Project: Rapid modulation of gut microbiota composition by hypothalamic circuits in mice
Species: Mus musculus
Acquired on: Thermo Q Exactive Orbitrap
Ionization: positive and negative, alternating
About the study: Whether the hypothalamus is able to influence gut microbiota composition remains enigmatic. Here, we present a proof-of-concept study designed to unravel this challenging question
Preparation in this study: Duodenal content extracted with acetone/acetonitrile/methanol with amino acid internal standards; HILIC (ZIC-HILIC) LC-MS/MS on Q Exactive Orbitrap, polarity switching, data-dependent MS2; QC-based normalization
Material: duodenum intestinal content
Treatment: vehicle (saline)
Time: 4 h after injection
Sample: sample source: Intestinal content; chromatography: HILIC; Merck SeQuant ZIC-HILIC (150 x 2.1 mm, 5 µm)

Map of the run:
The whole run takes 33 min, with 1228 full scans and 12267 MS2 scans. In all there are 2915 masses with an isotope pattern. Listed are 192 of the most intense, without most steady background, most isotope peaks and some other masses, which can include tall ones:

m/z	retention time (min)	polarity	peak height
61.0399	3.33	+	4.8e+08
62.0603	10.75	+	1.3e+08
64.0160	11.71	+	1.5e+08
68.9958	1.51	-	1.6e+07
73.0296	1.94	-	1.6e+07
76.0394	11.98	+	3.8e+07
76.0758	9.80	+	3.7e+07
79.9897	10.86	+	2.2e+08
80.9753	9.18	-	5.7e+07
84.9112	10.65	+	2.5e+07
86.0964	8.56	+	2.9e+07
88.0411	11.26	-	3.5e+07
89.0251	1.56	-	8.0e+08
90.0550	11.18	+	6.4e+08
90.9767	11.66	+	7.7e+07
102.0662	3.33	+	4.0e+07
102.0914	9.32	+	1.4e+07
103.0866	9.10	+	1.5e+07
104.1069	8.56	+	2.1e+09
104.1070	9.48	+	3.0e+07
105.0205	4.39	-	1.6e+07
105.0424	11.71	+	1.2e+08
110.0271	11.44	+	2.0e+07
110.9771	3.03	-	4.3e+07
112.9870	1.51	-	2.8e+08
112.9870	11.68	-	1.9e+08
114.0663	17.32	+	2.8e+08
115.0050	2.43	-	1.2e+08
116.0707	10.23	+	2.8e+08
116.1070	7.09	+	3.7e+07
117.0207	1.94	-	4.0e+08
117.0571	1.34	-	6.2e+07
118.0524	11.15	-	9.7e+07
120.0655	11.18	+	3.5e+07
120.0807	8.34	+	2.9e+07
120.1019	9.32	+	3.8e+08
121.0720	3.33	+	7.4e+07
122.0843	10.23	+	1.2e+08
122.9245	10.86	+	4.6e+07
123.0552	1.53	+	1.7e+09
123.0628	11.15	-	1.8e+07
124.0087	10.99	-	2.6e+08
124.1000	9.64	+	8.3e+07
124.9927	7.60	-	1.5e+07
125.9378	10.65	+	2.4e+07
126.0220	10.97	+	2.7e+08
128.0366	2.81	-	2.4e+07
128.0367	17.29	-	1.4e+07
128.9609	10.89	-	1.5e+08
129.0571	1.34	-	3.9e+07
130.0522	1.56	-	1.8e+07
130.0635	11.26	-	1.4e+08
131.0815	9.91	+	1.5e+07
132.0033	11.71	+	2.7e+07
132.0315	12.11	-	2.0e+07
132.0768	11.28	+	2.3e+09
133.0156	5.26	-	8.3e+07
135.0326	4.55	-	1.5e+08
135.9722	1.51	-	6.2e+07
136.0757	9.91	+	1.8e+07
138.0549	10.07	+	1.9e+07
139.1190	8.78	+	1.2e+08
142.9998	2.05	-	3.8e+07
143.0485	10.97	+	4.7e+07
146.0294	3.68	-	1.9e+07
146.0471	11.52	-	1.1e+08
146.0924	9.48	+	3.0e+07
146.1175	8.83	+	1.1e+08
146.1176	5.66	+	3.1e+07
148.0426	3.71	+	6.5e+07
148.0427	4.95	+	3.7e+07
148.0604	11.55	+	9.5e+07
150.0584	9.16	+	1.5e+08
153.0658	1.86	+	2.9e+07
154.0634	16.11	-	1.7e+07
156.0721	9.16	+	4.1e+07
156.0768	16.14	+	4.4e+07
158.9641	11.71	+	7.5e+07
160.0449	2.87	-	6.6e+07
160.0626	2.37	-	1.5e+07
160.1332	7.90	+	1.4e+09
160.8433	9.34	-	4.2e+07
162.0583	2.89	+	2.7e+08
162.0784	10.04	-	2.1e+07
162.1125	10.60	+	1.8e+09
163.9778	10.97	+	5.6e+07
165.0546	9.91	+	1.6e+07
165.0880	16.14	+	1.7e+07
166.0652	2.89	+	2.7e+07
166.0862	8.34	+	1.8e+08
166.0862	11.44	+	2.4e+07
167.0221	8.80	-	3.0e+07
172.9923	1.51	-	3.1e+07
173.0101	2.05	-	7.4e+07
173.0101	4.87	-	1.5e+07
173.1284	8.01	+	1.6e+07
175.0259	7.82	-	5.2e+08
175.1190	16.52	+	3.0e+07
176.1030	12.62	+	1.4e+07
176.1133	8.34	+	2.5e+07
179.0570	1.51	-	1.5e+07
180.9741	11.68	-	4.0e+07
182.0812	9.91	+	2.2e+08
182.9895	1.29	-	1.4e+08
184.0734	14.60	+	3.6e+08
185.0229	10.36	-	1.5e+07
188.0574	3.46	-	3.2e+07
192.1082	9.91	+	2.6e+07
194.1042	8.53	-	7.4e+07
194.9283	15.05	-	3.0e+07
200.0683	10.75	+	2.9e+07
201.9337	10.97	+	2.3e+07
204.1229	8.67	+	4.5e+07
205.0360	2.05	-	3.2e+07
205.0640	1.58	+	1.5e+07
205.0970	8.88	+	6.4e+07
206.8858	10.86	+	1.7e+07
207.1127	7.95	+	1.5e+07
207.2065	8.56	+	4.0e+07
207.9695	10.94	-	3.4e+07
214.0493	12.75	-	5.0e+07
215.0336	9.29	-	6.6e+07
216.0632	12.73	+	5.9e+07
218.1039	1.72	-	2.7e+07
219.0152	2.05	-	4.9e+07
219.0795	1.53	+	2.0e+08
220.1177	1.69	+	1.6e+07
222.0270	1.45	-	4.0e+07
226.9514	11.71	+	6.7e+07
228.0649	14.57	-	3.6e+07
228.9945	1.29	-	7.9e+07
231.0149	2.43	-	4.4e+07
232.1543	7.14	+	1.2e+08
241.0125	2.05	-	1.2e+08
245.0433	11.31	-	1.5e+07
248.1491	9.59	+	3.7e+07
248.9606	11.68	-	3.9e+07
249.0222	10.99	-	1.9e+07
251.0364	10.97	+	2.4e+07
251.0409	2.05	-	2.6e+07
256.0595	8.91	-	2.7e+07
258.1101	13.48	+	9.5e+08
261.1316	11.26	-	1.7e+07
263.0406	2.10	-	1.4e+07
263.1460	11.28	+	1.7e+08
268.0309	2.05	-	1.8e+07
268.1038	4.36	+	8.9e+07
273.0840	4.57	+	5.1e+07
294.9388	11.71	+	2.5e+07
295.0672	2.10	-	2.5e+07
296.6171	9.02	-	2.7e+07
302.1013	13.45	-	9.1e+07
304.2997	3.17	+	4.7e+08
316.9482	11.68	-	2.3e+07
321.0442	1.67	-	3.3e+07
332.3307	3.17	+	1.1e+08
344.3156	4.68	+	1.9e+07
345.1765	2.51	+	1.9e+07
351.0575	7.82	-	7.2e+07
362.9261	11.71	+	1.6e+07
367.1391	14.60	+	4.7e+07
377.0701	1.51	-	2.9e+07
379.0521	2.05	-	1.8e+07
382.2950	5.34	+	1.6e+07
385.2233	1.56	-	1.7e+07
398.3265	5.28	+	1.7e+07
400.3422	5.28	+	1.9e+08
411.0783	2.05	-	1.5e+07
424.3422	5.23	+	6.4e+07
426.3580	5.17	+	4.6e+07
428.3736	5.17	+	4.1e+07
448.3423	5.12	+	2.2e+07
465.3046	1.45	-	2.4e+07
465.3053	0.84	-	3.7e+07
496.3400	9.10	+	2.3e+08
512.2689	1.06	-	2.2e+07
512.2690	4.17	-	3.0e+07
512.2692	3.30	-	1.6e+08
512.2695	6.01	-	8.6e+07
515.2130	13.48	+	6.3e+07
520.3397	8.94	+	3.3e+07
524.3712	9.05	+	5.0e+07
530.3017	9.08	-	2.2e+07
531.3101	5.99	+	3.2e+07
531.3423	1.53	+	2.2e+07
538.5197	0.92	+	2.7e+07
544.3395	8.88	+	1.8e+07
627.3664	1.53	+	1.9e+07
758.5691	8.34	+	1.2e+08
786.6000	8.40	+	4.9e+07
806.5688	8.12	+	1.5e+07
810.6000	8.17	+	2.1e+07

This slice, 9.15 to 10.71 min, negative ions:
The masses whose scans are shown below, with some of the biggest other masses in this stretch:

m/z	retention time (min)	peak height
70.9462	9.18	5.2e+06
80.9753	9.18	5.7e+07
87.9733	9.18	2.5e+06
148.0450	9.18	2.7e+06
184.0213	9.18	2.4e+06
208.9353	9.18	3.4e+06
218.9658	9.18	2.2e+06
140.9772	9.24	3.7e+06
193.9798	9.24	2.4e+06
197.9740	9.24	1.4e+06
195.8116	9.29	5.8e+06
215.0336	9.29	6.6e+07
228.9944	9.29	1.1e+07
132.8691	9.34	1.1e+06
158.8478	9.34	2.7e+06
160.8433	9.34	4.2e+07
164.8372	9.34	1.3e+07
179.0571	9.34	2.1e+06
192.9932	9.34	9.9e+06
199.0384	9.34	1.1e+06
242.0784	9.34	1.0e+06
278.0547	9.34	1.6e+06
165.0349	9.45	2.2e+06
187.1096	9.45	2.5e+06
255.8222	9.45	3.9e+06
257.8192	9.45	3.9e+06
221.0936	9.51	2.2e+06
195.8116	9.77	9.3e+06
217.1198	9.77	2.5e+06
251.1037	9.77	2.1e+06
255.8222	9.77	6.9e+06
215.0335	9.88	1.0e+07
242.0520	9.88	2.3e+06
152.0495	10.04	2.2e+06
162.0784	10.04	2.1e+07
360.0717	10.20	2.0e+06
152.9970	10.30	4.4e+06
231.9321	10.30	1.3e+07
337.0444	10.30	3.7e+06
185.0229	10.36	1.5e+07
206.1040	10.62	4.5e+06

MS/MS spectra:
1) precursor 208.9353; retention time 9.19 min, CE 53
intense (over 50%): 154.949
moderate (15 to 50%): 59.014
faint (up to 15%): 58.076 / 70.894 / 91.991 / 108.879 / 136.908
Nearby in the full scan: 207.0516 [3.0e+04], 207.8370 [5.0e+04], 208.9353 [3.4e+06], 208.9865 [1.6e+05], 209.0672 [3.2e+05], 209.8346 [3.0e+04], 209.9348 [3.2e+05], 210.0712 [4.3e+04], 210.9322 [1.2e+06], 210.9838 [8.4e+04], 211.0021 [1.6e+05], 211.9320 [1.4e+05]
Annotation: Likely inorganic or metal-containing ion. A better scan would help confirm this. Estimated probability 0.78.

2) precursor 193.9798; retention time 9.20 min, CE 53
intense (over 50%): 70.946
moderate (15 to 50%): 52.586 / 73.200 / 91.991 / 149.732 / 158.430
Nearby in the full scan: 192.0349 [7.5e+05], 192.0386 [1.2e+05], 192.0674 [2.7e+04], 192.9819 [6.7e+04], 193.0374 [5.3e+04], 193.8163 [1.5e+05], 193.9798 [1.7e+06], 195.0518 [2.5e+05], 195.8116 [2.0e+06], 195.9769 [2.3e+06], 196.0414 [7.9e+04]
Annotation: Likely inorganic or metal-containing ion. A better scan would help confirm this. Estimated probability 0.78.

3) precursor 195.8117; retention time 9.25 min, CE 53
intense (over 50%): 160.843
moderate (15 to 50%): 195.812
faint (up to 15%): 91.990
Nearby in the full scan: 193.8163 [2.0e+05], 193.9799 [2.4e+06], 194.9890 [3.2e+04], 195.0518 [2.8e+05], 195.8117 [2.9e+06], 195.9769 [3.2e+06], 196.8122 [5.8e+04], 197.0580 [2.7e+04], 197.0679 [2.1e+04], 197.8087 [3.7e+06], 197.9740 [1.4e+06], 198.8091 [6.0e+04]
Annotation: Likely inorganic or metal-containing ion. A better scan would help confirm this. Estimated probability 0.52. The spectrum may be mixed.

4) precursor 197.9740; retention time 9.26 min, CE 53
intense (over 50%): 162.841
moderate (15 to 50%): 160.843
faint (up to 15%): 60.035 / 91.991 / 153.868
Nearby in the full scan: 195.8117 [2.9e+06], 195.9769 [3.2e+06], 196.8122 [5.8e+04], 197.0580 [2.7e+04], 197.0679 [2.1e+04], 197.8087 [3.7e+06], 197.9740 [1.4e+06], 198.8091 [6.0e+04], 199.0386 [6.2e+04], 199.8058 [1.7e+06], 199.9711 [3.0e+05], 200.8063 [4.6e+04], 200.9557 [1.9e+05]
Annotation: Likely inorganic or metal-containing ion. Estimated probability 0.80. The spectrum may be mixed.

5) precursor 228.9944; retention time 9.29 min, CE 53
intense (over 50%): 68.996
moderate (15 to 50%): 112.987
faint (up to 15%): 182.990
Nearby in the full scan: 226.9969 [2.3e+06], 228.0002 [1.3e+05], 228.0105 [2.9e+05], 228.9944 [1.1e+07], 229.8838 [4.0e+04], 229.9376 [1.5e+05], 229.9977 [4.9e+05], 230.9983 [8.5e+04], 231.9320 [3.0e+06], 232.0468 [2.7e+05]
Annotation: Ion formula probably C4H3F6O4-. Estimated probability 0.84.
Annotated peaks:
- 68.996 CF3-
- 182.990 C3HF6O2- loss of CH2O2

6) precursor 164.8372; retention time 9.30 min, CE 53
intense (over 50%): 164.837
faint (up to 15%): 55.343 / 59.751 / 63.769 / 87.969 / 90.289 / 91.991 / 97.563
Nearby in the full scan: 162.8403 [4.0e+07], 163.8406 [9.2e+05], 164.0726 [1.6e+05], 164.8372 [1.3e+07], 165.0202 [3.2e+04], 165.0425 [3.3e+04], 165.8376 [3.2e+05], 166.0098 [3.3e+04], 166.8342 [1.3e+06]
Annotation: Likely inorganic or metal-containing ion. A better scan would help confirm this. Estimated probability 0.78.

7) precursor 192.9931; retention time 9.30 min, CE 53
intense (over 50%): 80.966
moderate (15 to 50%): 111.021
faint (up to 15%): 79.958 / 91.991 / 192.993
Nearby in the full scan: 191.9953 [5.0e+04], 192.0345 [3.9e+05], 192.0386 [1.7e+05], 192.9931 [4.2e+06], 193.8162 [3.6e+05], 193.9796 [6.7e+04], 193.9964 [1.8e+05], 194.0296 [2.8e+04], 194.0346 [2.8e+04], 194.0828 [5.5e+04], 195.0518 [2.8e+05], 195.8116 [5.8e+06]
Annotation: Likely inorganic or metal-containing ion. Estimated probability 0.80.

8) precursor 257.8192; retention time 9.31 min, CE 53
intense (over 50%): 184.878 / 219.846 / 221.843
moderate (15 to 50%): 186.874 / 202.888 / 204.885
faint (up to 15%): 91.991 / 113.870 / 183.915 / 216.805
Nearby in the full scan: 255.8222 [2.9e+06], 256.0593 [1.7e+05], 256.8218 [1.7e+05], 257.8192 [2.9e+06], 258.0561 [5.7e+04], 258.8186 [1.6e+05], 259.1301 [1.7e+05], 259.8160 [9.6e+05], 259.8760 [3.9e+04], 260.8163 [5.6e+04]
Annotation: Likely inorganic or metal-containing ion. Estimated probability 0.80.

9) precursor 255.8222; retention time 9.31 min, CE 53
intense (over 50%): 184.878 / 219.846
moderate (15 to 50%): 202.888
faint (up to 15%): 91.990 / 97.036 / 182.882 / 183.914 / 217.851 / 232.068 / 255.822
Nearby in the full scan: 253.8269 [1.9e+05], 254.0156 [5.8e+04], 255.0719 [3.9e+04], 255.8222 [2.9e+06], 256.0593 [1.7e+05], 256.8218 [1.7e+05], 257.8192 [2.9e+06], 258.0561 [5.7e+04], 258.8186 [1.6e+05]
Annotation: Likely inorganic or metal-containing ion. Estimated probability 0.80.

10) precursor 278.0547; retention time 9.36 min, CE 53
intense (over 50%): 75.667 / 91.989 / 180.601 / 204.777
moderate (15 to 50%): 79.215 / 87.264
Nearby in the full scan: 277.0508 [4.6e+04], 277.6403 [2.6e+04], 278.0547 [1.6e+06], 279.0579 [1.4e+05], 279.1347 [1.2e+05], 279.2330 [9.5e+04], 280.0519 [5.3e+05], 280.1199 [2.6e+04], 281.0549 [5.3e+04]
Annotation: Ion formula probably C8H13N3O6P-. A better scan would help confirm this. Some main peaks are unassigned, so the spectrum may be mixed.

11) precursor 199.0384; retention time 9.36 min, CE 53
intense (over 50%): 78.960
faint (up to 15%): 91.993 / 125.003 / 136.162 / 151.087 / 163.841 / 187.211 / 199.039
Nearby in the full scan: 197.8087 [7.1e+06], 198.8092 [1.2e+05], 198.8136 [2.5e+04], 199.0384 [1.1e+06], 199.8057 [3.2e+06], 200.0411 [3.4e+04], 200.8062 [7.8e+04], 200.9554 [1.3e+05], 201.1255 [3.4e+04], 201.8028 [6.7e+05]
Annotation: C5H12O6P-; most likely C5H13O6P as [M-H]-. No structure assigned. Estimated probability 0.81.
Annotated peaks:
- 78.960 O3P-
- 199.039 C5H12O6P- precursor

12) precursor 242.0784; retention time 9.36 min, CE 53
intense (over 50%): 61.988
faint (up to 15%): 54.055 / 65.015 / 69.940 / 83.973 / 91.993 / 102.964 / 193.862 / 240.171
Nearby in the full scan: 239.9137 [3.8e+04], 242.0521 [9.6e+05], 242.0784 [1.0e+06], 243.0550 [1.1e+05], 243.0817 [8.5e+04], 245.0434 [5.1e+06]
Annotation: Ion formula probably C9H12N3O5-. Estimated probability 0.74.
Annotated peaks:
- 65.015 C3HN2-

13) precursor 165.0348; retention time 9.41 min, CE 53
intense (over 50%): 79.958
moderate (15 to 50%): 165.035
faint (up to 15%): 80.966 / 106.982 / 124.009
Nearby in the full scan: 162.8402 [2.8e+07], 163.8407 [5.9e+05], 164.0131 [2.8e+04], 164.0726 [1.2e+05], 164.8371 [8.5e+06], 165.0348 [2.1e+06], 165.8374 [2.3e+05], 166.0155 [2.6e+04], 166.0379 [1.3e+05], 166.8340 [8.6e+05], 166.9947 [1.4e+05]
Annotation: Likely inorganic or metal-containing ion. Estimated probability 0.80. The spectrum may be mixed.

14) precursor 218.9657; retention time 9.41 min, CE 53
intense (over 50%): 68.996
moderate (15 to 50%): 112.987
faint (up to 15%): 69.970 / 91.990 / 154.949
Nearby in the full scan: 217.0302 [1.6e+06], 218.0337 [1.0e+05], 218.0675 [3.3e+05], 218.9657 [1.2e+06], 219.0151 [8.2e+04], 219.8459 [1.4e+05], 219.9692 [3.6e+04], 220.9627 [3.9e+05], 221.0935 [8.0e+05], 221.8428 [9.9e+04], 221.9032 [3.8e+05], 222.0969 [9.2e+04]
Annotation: C3H2ClF6O2-; most likely C3H2F6O2 as [M+Cl]-. No structure assigned. Estimated probability 0.84.
Annotated peaks:
- 68.996 CF3-
Possible structures for C3H2F6O2 [M+Cl]- (probability):
- 57% 1,1,1,3,3,3-hexafluoropropane-2,2-diol, OC(O)(C(F)(F)F)C(F)(F)F
- 43% none of these

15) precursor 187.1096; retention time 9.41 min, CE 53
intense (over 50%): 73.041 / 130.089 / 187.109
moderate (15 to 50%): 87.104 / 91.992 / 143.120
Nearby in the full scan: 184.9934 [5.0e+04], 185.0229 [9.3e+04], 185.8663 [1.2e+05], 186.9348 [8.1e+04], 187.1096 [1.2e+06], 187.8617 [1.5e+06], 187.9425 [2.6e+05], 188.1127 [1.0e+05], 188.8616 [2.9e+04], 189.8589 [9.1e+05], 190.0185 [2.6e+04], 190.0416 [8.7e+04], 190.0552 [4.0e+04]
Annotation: Neutral losses: CO2 to 143.120. By mass alone: 73.041 C2H5N2O-. No formula scored well. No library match.

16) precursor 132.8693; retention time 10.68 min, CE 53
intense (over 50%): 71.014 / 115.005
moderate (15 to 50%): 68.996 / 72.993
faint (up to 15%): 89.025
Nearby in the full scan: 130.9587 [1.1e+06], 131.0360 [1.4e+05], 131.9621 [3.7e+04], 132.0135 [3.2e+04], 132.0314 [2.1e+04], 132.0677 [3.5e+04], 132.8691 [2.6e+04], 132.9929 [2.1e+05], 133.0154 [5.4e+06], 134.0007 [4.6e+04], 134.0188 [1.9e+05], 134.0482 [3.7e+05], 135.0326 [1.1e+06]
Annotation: No formula scored well. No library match. The spectrum may be mixed.

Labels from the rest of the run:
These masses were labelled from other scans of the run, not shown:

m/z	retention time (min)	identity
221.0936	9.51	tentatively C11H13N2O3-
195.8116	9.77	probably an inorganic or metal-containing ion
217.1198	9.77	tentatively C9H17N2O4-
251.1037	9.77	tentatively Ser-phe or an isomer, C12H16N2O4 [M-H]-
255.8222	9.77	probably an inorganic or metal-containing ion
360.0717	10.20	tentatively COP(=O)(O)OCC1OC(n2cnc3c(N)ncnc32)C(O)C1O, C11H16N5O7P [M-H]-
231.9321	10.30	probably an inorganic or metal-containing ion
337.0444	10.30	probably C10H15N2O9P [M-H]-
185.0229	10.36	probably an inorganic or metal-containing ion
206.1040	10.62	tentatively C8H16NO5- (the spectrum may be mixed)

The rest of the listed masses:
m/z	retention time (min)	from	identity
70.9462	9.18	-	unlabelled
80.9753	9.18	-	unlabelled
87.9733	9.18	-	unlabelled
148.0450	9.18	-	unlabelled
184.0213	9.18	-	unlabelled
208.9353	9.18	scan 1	probably an inorganic or metal-containing ion
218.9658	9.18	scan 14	probably C3H2F6O2 [M+Cl]-
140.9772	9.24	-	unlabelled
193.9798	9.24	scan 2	probably an inorganic or metal-containing ion
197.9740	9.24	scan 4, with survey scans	probably an isotope peak of 195.9769
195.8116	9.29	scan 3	probably an inorganic or metal-containing ion
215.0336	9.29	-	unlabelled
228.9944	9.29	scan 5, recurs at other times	tentatively C4H3F6O4- (perhaps background, or a peak's tail)
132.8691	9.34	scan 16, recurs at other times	unlabelled (perhaps background, or a peak's tail)
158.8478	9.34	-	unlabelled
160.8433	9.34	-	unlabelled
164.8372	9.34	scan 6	probably an inorganic or metal-containing ion
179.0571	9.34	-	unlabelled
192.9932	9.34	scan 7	probably an inorganic or metal-containing ion
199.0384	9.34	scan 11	probably C5H13O6P [M-H]-
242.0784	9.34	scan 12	tentatively C9H12N3O5-
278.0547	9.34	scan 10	tentatively C8H13N3O6P- (the spectrum may be mixed)
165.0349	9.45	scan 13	probably an inorganic or metal-containing ion
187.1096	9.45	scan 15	unlabelled
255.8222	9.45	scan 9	probably an inorganic or metal-containing ion
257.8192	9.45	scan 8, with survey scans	probably an isotope peak of 255.8222
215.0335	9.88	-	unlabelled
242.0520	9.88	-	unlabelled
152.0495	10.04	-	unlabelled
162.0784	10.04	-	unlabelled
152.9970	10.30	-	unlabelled